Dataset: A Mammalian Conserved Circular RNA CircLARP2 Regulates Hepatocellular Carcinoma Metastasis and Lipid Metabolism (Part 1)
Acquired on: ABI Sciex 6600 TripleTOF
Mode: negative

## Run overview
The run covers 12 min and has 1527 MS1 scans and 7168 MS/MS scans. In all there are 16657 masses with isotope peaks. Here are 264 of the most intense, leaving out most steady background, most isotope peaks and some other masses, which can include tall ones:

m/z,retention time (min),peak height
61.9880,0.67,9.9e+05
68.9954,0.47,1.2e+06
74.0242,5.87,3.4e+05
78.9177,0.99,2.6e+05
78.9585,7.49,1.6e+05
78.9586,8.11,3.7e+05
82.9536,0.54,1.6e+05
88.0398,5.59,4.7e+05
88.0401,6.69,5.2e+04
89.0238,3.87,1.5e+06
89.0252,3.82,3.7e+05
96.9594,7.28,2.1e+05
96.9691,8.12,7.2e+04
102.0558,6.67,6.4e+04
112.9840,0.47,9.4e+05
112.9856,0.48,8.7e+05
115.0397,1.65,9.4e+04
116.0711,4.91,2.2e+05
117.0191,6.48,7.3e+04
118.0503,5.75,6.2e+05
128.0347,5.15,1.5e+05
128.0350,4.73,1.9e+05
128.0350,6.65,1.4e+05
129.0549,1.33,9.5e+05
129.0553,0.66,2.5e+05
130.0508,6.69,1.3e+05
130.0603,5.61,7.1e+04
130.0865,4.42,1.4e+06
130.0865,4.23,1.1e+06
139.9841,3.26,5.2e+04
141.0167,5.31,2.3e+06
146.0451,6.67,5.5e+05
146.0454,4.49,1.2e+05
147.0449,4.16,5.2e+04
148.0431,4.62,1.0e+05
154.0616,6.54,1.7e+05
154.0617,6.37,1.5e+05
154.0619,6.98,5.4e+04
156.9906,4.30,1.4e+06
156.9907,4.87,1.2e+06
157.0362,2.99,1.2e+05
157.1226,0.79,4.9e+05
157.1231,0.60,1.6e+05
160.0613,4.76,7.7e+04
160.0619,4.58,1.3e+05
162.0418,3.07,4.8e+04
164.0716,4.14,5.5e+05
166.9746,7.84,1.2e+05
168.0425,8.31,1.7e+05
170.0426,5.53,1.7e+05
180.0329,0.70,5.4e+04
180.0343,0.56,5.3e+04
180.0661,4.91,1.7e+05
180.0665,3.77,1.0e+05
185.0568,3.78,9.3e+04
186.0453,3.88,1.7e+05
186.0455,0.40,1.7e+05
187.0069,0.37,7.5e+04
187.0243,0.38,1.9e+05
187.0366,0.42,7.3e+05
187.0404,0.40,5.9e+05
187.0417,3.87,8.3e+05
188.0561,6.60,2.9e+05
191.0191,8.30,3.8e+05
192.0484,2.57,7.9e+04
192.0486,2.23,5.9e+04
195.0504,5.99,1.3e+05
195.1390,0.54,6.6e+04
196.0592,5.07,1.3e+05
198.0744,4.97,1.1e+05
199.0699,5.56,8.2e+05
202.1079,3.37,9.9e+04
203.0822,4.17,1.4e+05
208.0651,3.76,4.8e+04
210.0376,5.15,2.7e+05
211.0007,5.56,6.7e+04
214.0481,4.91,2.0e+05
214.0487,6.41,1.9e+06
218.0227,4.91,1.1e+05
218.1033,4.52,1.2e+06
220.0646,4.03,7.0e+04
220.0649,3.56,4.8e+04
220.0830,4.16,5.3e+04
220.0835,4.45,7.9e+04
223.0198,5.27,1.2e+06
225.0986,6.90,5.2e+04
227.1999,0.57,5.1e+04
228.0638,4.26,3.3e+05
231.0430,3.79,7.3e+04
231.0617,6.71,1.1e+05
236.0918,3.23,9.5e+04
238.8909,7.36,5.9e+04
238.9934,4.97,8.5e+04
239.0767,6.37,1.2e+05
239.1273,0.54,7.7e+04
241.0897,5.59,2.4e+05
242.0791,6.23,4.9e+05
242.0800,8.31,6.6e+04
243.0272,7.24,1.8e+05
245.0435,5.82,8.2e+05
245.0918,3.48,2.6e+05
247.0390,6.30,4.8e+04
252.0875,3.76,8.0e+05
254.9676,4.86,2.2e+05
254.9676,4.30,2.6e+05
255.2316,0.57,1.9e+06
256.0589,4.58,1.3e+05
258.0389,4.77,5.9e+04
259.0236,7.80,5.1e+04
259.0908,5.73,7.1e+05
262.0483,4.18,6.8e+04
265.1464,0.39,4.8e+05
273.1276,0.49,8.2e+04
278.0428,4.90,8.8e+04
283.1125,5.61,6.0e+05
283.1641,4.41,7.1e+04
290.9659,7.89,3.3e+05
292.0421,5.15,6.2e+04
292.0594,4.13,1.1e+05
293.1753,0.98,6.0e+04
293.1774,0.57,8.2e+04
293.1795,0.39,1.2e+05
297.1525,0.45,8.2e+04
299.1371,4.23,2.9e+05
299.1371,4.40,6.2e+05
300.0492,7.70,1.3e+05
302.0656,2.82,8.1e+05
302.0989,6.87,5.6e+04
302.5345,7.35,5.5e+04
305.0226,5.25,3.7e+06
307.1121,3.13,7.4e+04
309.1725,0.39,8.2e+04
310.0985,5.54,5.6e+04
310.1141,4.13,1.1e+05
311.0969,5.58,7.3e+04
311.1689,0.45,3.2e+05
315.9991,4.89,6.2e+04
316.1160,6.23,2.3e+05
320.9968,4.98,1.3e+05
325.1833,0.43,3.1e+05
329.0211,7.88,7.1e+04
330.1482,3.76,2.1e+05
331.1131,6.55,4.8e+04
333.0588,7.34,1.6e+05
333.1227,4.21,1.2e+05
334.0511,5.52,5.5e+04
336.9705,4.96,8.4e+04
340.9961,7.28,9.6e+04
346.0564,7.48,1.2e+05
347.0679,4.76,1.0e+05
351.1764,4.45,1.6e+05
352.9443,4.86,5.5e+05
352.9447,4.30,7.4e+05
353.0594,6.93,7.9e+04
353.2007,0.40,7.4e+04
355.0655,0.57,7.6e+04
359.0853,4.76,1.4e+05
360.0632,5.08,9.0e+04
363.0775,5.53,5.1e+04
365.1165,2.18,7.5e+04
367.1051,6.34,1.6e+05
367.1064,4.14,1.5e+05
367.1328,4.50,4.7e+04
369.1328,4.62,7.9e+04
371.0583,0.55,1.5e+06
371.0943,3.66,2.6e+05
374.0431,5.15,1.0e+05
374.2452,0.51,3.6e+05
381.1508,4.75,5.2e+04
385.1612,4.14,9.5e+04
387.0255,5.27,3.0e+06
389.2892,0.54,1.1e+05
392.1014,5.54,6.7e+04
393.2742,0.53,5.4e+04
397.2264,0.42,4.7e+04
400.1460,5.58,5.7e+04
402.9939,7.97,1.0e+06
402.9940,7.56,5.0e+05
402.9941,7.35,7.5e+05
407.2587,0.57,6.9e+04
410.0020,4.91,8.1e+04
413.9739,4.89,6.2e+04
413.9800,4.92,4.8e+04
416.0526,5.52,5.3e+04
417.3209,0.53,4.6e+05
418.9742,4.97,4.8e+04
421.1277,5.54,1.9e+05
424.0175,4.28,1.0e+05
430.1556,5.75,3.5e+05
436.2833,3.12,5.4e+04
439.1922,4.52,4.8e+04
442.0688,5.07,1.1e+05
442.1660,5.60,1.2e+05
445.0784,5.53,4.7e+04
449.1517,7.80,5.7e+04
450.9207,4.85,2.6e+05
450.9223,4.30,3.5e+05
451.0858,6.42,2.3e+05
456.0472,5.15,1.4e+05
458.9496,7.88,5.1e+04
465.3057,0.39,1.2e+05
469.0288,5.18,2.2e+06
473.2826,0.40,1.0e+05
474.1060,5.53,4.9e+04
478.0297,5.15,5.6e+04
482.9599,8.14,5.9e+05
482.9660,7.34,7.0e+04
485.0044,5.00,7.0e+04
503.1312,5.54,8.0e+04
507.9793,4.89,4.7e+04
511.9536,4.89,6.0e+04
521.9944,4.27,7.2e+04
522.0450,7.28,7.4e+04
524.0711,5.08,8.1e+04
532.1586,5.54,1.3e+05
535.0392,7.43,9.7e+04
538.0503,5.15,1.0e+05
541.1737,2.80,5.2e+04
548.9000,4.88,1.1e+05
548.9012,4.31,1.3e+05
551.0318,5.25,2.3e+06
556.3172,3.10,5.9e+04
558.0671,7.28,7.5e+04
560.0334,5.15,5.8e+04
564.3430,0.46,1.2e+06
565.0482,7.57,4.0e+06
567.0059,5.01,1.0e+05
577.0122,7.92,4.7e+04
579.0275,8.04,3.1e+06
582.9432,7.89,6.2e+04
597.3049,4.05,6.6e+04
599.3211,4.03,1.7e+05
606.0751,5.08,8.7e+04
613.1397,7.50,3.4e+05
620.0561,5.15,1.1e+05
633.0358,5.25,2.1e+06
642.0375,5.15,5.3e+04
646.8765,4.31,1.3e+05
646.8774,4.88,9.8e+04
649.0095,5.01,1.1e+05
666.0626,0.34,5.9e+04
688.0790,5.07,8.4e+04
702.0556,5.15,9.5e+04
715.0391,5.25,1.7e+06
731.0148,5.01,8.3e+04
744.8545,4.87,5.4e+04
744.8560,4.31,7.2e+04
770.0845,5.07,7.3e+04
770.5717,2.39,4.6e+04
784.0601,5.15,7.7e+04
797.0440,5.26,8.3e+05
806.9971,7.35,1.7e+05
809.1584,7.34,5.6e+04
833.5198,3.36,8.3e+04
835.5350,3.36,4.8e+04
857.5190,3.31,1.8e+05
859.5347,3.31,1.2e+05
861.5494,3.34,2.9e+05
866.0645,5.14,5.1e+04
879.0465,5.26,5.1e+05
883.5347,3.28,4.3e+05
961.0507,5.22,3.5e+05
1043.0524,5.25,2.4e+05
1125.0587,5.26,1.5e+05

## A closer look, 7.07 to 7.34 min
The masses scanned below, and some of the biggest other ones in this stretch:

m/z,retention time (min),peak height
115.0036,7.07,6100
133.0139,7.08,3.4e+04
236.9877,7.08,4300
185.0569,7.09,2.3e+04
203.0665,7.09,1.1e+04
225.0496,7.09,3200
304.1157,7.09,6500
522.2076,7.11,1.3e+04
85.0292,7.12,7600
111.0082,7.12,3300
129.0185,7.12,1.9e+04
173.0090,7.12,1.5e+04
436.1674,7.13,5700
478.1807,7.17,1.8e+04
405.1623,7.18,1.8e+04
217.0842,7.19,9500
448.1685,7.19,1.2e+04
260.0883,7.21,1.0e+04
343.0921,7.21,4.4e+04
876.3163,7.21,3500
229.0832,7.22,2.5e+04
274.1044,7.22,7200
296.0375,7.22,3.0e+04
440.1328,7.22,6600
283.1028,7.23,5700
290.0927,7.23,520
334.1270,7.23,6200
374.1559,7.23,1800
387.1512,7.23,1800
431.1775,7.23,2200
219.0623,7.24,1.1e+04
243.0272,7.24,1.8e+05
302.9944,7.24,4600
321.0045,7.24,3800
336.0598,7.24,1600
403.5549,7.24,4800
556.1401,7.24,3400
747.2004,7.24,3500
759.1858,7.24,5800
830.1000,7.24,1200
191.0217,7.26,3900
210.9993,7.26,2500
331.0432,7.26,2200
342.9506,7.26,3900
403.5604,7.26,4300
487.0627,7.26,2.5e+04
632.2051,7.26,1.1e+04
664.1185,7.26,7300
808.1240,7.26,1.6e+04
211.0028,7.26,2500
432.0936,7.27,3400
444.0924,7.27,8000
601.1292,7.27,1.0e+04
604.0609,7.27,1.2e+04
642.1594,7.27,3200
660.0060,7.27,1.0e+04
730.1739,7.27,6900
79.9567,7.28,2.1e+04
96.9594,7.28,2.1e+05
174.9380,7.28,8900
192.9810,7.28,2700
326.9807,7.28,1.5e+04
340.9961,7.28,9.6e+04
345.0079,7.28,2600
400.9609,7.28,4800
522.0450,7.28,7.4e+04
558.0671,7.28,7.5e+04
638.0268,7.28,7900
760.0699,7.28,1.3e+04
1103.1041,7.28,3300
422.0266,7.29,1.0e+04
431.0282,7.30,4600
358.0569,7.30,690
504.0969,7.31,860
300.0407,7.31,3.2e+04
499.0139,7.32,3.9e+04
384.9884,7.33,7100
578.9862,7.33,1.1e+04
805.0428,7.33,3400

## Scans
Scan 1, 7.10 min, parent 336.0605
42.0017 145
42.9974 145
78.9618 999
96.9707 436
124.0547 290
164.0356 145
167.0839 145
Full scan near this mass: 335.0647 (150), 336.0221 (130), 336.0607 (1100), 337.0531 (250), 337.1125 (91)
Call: Ion formula probably C10H15N3O8P-. This scan alone may not settle the call. Much of the strong signal is not assigned to this ion.

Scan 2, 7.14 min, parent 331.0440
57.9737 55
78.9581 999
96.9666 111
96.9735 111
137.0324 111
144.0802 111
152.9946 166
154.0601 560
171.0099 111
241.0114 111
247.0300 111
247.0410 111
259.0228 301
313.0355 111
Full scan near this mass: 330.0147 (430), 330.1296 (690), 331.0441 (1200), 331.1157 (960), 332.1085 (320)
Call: Likely formula C9H17O11P ([M-H]-, ion C9H16O11P-). Estimated probability 0.92. Likely class: Organooxygen compounds. This scan alone may not settle the call.
Ranked candidates for C9H17O11P [M-H]-: O=C(CO)COP(=O)(O)OC1C(O)C(O)C(O)C(O)C1O (in silico), p=0.17; O=C(O)CCOP(=O)(O)OC1C(O)C(O)C(O)C(O)C1O (in silico), p=0.03; other, p=0.80
Fragment ions: 78.9581 O3P-; 152.9946 C3H6O5P-; 241.0114 C6H10O8P- (loss of C3H6O3); 259.0228 C6H12O9P- (loss of C3H4O2)

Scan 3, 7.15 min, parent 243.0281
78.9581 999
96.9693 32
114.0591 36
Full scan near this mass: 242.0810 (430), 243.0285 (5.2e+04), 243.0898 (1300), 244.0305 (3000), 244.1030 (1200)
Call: Likely formula C6H13O8P ([M-H]-, ion C6H12O8P-). Estimated probability 0.93.
Fragment ions: 78.9581 O3P-

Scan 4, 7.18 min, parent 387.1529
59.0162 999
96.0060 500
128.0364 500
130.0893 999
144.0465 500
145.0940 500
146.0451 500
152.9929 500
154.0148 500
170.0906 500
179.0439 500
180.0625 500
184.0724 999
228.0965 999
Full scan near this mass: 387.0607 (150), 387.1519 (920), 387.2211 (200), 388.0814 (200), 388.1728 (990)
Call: The ion is C15H23N4O8-. This ion alone may not settle the call. Estimated probability 0.91.
Fragment ions: 128.0364 C5H6NO3-; 144.0465 C9H6NO-; 146.0451 C5H8NO4-; 154.0148 C6H4NO4-; 180.0625 C4H10N3O5-; 184.0724 C7H10N3O3-

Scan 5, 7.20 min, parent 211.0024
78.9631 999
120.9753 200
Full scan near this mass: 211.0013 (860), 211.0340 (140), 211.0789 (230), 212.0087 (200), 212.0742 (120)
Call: The ion is C5H8O7P-. This scan alone may not settle the call. Much of the strong signal is not assigned to this ion.

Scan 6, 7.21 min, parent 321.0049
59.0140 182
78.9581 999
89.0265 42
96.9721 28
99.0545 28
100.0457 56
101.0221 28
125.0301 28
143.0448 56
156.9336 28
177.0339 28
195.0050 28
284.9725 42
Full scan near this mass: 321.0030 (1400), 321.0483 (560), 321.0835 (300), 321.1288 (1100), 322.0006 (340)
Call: Low-mass fragments fit 59.0140 C2H3O2-. The spectrum may be mixed.

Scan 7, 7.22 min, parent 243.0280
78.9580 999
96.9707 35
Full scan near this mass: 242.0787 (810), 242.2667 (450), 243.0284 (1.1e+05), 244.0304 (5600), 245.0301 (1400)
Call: Likely formula C6H13O8P ([M-H]-, ion C6H12O8P-). Estimated probability 0.93.
Fragment ions: 78.9580 O3P-

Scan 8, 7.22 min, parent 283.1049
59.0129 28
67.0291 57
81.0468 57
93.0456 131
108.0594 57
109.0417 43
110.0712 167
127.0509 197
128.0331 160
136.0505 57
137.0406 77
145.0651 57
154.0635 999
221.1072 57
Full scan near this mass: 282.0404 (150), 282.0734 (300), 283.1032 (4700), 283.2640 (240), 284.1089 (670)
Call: Likely formula C11H16N4O5 ([M-H]-, ion C11H15N4O5-). Estimated probability 0.98. Likely class: Carboxylic acids and derivatives.
Ranked candidates for C11H16N4O5 [M-H]-: gamma-Glu-His, NC(CCC(=O)NC(Cc1cnc[nH]1)C(=O)O)C(=O)O, p=0.50; other, p=0.50
Fragment ions: 67.0291 C3H3N2-; 81.0468 C4H5N2-; 93.0456 C5H5N2-; 109.0417 C5H5N2O-; 110.0712 C5H8N3-; 127.0509 C5H7N2O2-; 136.0505 C6H6N3O-

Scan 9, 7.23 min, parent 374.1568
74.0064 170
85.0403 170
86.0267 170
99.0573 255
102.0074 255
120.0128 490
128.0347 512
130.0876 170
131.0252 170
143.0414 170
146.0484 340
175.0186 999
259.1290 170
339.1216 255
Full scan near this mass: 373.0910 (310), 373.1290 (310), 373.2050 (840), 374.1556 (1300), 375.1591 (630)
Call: Low-mass fragments fit 99.0573 C4H7N2O-, 85.0403 C3H5N2O-.

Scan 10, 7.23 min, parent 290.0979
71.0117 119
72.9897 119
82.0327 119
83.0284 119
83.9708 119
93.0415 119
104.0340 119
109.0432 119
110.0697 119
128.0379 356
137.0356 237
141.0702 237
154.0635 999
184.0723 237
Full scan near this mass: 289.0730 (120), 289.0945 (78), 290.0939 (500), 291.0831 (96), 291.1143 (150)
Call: Low-mass fragments fit 104.0340 C3H6NO3-.

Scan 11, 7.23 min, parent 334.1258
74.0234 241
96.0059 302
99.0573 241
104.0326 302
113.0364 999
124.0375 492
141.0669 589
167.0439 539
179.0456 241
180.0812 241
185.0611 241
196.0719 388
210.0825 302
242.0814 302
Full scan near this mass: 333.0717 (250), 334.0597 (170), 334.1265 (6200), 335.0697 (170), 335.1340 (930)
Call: Ion formula probably C12H20N3O8-. This ion alone may not settle the call. Estimated probability 0.67.
Fragment ions: 74.0234 C2H4NO2-; 99.0573 C4H7N2O-; 113.0364 C4H5N2O2-; 141.0669 C6H9N2O2-; 179.0456 C8H7N2O3-; 196.0719 C8H10N3O3-

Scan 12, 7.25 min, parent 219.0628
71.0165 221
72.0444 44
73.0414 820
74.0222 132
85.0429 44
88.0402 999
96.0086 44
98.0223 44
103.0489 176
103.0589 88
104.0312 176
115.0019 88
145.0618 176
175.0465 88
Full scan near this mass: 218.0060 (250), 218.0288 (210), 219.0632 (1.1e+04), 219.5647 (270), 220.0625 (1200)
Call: Losses from the precursor: C2H2O3 to 145.0618. Low-mass fragments fit 88.0402 C3H6NO2-, 73.0414 C2H5N2O-. Tentative formulas, best first: C7H11N2O6- 0.27.

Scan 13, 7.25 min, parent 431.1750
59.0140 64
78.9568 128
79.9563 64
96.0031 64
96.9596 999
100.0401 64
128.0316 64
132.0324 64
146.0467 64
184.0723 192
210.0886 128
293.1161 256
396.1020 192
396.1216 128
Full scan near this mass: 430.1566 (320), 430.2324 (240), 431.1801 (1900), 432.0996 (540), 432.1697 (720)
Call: Low-mass fragments fit 100.0401 C4H6NO2-, 59.0140 C2H3O2-.

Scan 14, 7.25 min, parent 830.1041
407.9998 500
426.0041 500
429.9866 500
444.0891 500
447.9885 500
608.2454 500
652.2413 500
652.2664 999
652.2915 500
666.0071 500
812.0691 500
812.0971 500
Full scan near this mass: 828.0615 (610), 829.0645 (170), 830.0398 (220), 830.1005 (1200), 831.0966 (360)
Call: Ion formula probably C23H36N7NaO17P3S-. This ion alone may not settle the call.

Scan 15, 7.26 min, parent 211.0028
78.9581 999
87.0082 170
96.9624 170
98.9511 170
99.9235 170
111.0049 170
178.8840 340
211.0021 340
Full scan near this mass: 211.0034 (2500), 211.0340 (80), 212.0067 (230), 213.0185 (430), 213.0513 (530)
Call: Likely inorganic or metal-containing ion. Estimated probability 0.65.

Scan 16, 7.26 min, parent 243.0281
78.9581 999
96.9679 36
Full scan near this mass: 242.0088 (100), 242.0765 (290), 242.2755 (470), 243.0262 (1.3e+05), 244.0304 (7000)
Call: Likely formula C6H13O8P ([M-H]-, ion C6H12O8P-). Estimated probability 0.84.
Ranked candidates: beta-fucose 1-phosphate, CC1OC(OP(=O)(O)O)C(O)C(O)C1O as [M-H]-, p=0.09; Sorbitol-6-phosphate, O=P(O)(O)OCC(O)C(O)C(O)C(O)CO as [M-H-H2O]-, p=0.06; COC1C(COP(=O)(O)O)OC(O)C1O as [M-H]-, p=0.04; COC1OC(COP(=O)(O)O)C(O)C1O as [M-H]-, p=0.04; other, p=0.77
Fragment ions: 78.9581 O3P-

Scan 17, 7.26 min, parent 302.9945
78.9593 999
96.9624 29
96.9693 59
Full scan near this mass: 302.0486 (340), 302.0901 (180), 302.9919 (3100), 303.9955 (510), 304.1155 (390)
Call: Tentative formulas, best first: C9H9N2O6P2- 0.11.

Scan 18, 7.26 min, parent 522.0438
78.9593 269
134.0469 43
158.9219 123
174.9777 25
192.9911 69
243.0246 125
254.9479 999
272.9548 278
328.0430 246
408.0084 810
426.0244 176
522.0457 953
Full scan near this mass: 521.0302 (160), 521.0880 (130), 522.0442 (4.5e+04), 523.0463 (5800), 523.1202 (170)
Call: Likely formula C15H19N5O12P2 ([M-H]-, ion C15H18N5O12P2-). Estimated probability 0.99.
Ranked candidates for C15H19N5O12P2 [M-H]-: Nc1ncnc2c1ncn2C1OC(COP(=O)(O)OP(=O)(O)OCC2C=CC(=O)O2)C(O)C1O (in silico), p=0.16; other, p=0.84
Fragment ions: 78.9593 O3P-; 426.0244 C10H14N5O10P2- (loss of C5H4O2); 522.0457 C15H18N5O12P2- precursor

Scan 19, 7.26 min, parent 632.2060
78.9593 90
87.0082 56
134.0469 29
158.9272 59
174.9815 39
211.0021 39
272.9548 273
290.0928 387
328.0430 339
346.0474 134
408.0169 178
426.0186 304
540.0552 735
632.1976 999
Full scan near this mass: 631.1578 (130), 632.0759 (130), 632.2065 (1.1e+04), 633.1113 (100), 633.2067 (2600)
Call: Likely formula C23H39NO19 ([M-H]-, ion C23H38NO19-).

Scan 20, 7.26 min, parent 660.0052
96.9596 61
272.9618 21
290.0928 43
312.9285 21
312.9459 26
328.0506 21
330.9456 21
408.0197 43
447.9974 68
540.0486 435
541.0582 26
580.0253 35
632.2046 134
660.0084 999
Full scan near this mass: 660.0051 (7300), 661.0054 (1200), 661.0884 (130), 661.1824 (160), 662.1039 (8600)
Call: Ion formula probably C15H21N5NaO17P2S-. This ion alone may not settle the call.

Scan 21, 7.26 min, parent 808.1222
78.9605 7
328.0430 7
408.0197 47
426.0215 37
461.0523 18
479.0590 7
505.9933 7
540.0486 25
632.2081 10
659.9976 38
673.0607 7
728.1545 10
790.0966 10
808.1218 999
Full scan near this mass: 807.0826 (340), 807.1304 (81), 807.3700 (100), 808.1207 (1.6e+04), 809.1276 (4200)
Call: [M-H]- of C23H38N7O17P3S, probably Acetyl-CoA, CC(=O)SCCNC(=O)CCNC(=O)C(O)C(C)(C)COP(=O)(O)OP(=O)(O)OCC1OC(n2cnc3c(N)ncnc32)C(O)C1OP(=O)(O)O. Estimated probability 0.83. Likely class: Fatty Acyls.
Ranked candidates for C23H38N7O17P3S [M-H]-: Acetyl-CoA, CC(=O)SCCNC(=O)CCNC(=O)C(O)C(C)(C)COP(=O)(O)OP(=O)(O)OCC1OC(n2cnc3c(N)ncnc32)C(O)C1OP(=O)(O)O, p=0.83; CC(=O)SCCNC(=O)CCNC(=O)C(O)C(C)(C)COP(=O)(O)OP(=O)(O)OCC1OC(n2cnc3c(N)ncnc32)C(OP(=O)(O)O)C1O, p=0.05; other, p=0.12
Fragment ions: 728.1545 C23H36N7O14P2S- (loss of HPO3); 808.1218 C23H37N7O17P3S- precursor

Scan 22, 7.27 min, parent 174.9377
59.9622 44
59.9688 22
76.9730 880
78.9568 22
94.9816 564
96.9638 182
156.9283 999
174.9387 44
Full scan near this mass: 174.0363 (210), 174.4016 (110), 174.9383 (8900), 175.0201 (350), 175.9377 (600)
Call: Likely inorganic or metal-containing ion. Estimated probability 0.80.

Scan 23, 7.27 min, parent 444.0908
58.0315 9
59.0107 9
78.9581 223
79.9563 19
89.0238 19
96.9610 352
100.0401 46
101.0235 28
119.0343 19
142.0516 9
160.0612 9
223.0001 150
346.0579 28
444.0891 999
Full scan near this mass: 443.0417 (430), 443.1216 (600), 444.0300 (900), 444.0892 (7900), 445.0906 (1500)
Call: Likely inorganic or metal-containing ion. This scan alone may not settle the call. Estimated probability 0.78.

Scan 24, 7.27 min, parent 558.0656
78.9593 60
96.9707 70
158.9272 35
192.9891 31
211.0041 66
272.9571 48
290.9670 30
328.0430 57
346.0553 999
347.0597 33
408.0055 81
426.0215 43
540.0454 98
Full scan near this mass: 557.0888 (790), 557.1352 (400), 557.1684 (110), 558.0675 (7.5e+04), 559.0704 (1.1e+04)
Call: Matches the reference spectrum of Adenosine 5'-diphosphoribose. Formula C15H23N5O14P2, ion [M-H]-, structure Nc1ncnc2c1ncn2C1OC(COP(=O)(O)OP(=O)(O)OCC(O)C(O)C(O)C=O)C(O)C1O. Compound class: Nucleosides, nucleotides, and analogues / Purine nucleotides.
Fragment ions: 78.9593 O3P- metaphosphate; 96.9707 H2O4P- dihydrogen phosphate; 426.0215 C10H14N5O10P2-

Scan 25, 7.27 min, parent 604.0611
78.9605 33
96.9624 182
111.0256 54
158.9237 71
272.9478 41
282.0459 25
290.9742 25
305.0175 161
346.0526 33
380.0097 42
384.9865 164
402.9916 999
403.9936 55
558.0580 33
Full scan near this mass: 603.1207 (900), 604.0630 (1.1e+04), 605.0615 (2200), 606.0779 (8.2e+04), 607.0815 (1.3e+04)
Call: The ion is C17H24N3O17P2-.

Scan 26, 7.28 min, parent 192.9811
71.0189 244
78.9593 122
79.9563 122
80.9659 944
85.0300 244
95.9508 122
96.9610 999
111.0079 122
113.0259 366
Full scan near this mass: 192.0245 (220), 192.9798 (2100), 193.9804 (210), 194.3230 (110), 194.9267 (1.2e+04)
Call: Likely formula C5H6O6S ([M-H]-, ion C5H5O6S-). Estimated probability 0.83.
Fragment ions: 80.9659 HO3S-; 85.0300 C4H5O2-; 96.9610 HO4S- (loss of C5H4O2); 111.0079 C5H3O3- (loss of H2O3S)

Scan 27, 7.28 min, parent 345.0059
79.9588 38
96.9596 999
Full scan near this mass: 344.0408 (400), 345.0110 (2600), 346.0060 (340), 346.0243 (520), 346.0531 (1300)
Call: Likely inorganic or metal-containing ion. This scan alone may not settle the call. Estimated probability 0.76.

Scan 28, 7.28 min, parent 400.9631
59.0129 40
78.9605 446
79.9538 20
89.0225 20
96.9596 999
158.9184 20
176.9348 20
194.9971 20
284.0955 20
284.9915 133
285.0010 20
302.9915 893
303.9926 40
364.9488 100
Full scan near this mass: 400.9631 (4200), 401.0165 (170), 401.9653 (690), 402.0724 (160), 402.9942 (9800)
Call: Ion formula probably C9H11N2O10P2S-. This scan alone may not settle the call.

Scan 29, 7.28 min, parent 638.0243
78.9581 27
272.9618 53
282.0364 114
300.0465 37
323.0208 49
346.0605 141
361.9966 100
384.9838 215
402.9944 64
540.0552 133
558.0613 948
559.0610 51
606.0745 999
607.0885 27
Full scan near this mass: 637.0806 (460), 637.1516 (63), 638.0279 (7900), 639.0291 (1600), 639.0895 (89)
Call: Ion formula probably C15H22N5O17P2S-. This scan alone may not settle the call.

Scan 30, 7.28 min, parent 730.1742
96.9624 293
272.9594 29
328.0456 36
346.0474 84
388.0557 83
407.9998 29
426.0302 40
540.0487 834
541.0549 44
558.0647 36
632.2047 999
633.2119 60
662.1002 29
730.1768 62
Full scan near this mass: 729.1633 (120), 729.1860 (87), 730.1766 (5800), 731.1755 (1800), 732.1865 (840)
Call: Tentative formulas, best first: C23H42NO21P2- 0.38.

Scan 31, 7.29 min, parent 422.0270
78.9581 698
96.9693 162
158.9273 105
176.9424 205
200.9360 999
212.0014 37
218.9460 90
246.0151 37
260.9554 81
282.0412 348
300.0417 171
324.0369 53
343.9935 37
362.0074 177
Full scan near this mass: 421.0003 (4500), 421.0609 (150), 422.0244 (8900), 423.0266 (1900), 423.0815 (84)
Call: Likely inorganic or metal-containing ion. Estimated probability 0.80.

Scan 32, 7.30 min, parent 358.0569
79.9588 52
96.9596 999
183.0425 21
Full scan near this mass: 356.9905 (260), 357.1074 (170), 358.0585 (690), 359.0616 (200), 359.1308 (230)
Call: Not annotated.

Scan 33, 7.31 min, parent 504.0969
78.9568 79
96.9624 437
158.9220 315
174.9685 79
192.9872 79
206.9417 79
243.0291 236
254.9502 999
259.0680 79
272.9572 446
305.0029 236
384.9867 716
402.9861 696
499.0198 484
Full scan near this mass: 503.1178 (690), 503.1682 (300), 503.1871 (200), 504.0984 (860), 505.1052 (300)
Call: Likely inorganic or metal-containing ion. Estimated probability 0.65.

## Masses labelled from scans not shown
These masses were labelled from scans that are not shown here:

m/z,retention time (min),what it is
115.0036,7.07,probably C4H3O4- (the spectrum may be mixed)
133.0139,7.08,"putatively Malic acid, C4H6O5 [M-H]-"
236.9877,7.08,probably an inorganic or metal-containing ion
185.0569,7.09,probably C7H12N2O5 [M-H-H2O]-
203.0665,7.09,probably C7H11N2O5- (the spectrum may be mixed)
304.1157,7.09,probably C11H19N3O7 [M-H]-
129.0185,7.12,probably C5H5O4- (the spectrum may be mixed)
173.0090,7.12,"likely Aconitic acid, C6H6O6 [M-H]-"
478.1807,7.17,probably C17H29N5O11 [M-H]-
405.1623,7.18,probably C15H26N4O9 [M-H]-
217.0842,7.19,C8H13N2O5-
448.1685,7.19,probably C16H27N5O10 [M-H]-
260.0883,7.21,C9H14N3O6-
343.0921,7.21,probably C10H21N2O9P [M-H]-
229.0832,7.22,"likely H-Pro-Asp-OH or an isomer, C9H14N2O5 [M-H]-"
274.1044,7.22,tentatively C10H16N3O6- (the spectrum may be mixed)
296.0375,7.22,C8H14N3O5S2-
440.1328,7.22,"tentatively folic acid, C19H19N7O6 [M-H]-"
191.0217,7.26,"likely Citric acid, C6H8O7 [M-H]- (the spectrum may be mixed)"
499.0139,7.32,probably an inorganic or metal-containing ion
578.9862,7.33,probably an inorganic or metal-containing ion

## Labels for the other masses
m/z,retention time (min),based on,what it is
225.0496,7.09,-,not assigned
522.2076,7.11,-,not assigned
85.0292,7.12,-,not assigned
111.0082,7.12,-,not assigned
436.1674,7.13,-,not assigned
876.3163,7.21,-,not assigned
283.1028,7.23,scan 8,probably C11H16N4O5 [M-H]-
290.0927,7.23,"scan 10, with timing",probably an in-source fragment of the molecule that gives 632.2051 (C23H39NO19)
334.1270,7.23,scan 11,tentatively C12H20N3O8-
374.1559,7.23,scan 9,not assigned
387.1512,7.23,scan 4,probably C15H23N4O8-
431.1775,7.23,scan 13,not assigned
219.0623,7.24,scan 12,not assigned
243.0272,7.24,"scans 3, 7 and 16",probably C6H13O8P [M-H]-
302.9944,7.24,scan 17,not assigned
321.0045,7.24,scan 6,not assigned
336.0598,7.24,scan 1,tentatively C10H15N3O8P- (the spectrum may be mixed)
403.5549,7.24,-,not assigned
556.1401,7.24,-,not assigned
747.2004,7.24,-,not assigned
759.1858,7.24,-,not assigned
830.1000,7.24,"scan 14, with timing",probably [M+Na-2H]- of the molecule that gives 808.1240 (likely Acetyl-CoA)
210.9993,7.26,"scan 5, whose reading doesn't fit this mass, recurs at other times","not assigned (perhaps background, or a peak's tail)"
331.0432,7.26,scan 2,probably C9H17O11P [M-H]-
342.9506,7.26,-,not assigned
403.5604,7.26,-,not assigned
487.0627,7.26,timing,probably [2M-H]- of the molecule that gives 243.0272 (C6H13O8P)
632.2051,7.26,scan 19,probably C23H39NO19 [M-H]-
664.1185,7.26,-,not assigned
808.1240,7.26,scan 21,"likely Acetyl-CoA, C23H38N7O17P3S [M-H]-"
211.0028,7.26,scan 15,probably an inorganic or metal-containing ion
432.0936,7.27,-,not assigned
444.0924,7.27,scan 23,probably an inorganic or metal-containing ion
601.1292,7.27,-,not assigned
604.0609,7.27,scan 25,probably C17H24N3O17P2-
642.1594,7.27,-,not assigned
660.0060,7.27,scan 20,tentatively C15H21N5NaO17P2S-
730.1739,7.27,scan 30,not assigned
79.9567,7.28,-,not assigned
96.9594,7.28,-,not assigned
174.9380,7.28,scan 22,probably an inorganic or metal-containing ion
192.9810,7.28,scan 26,probably C5H6O6S [M-H]-
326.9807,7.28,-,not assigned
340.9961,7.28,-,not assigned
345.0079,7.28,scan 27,probably an inorganic or metal-containing ion
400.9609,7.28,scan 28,tentatively C9H11N2O10P2S-
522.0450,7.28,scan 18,probably C15H19N5O12P2 [M-H]-
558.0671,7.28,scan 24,"putatively Adenosine 5'-diphosphoribose, C15H23N5O14P2 [M-H]-"
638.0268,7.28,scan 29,tentatively C15H22N5O17P2S-
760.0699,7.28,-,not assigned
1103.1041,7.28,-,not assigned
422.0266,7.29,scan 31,probably an inorganic or metal-containing ion
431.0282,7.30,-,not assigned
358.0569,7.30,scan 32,not assigned
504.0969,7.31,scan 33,probably an inorganic or metal-containing ion
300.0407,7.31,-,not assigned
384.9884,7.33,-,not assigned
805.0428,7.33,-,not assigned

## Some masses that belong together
- At 7.24 min, 2 masses probably come from one molecule, C6H13O8P: 243.0272 [M-H]- and 487.0627 [2M-H]-.
- At 7.26 min, 2 masses probably come from one molecule, likely Acetyl-CoA (C23H38N7O17P3S): 808.1240 [M-H]- and 830.1000 [M+Na-2H]-.
- At 7.26 min, 2 masses probably come from one molecule, C23H39NO19: 632.2051 [M-H]- and 290.0927 fragment.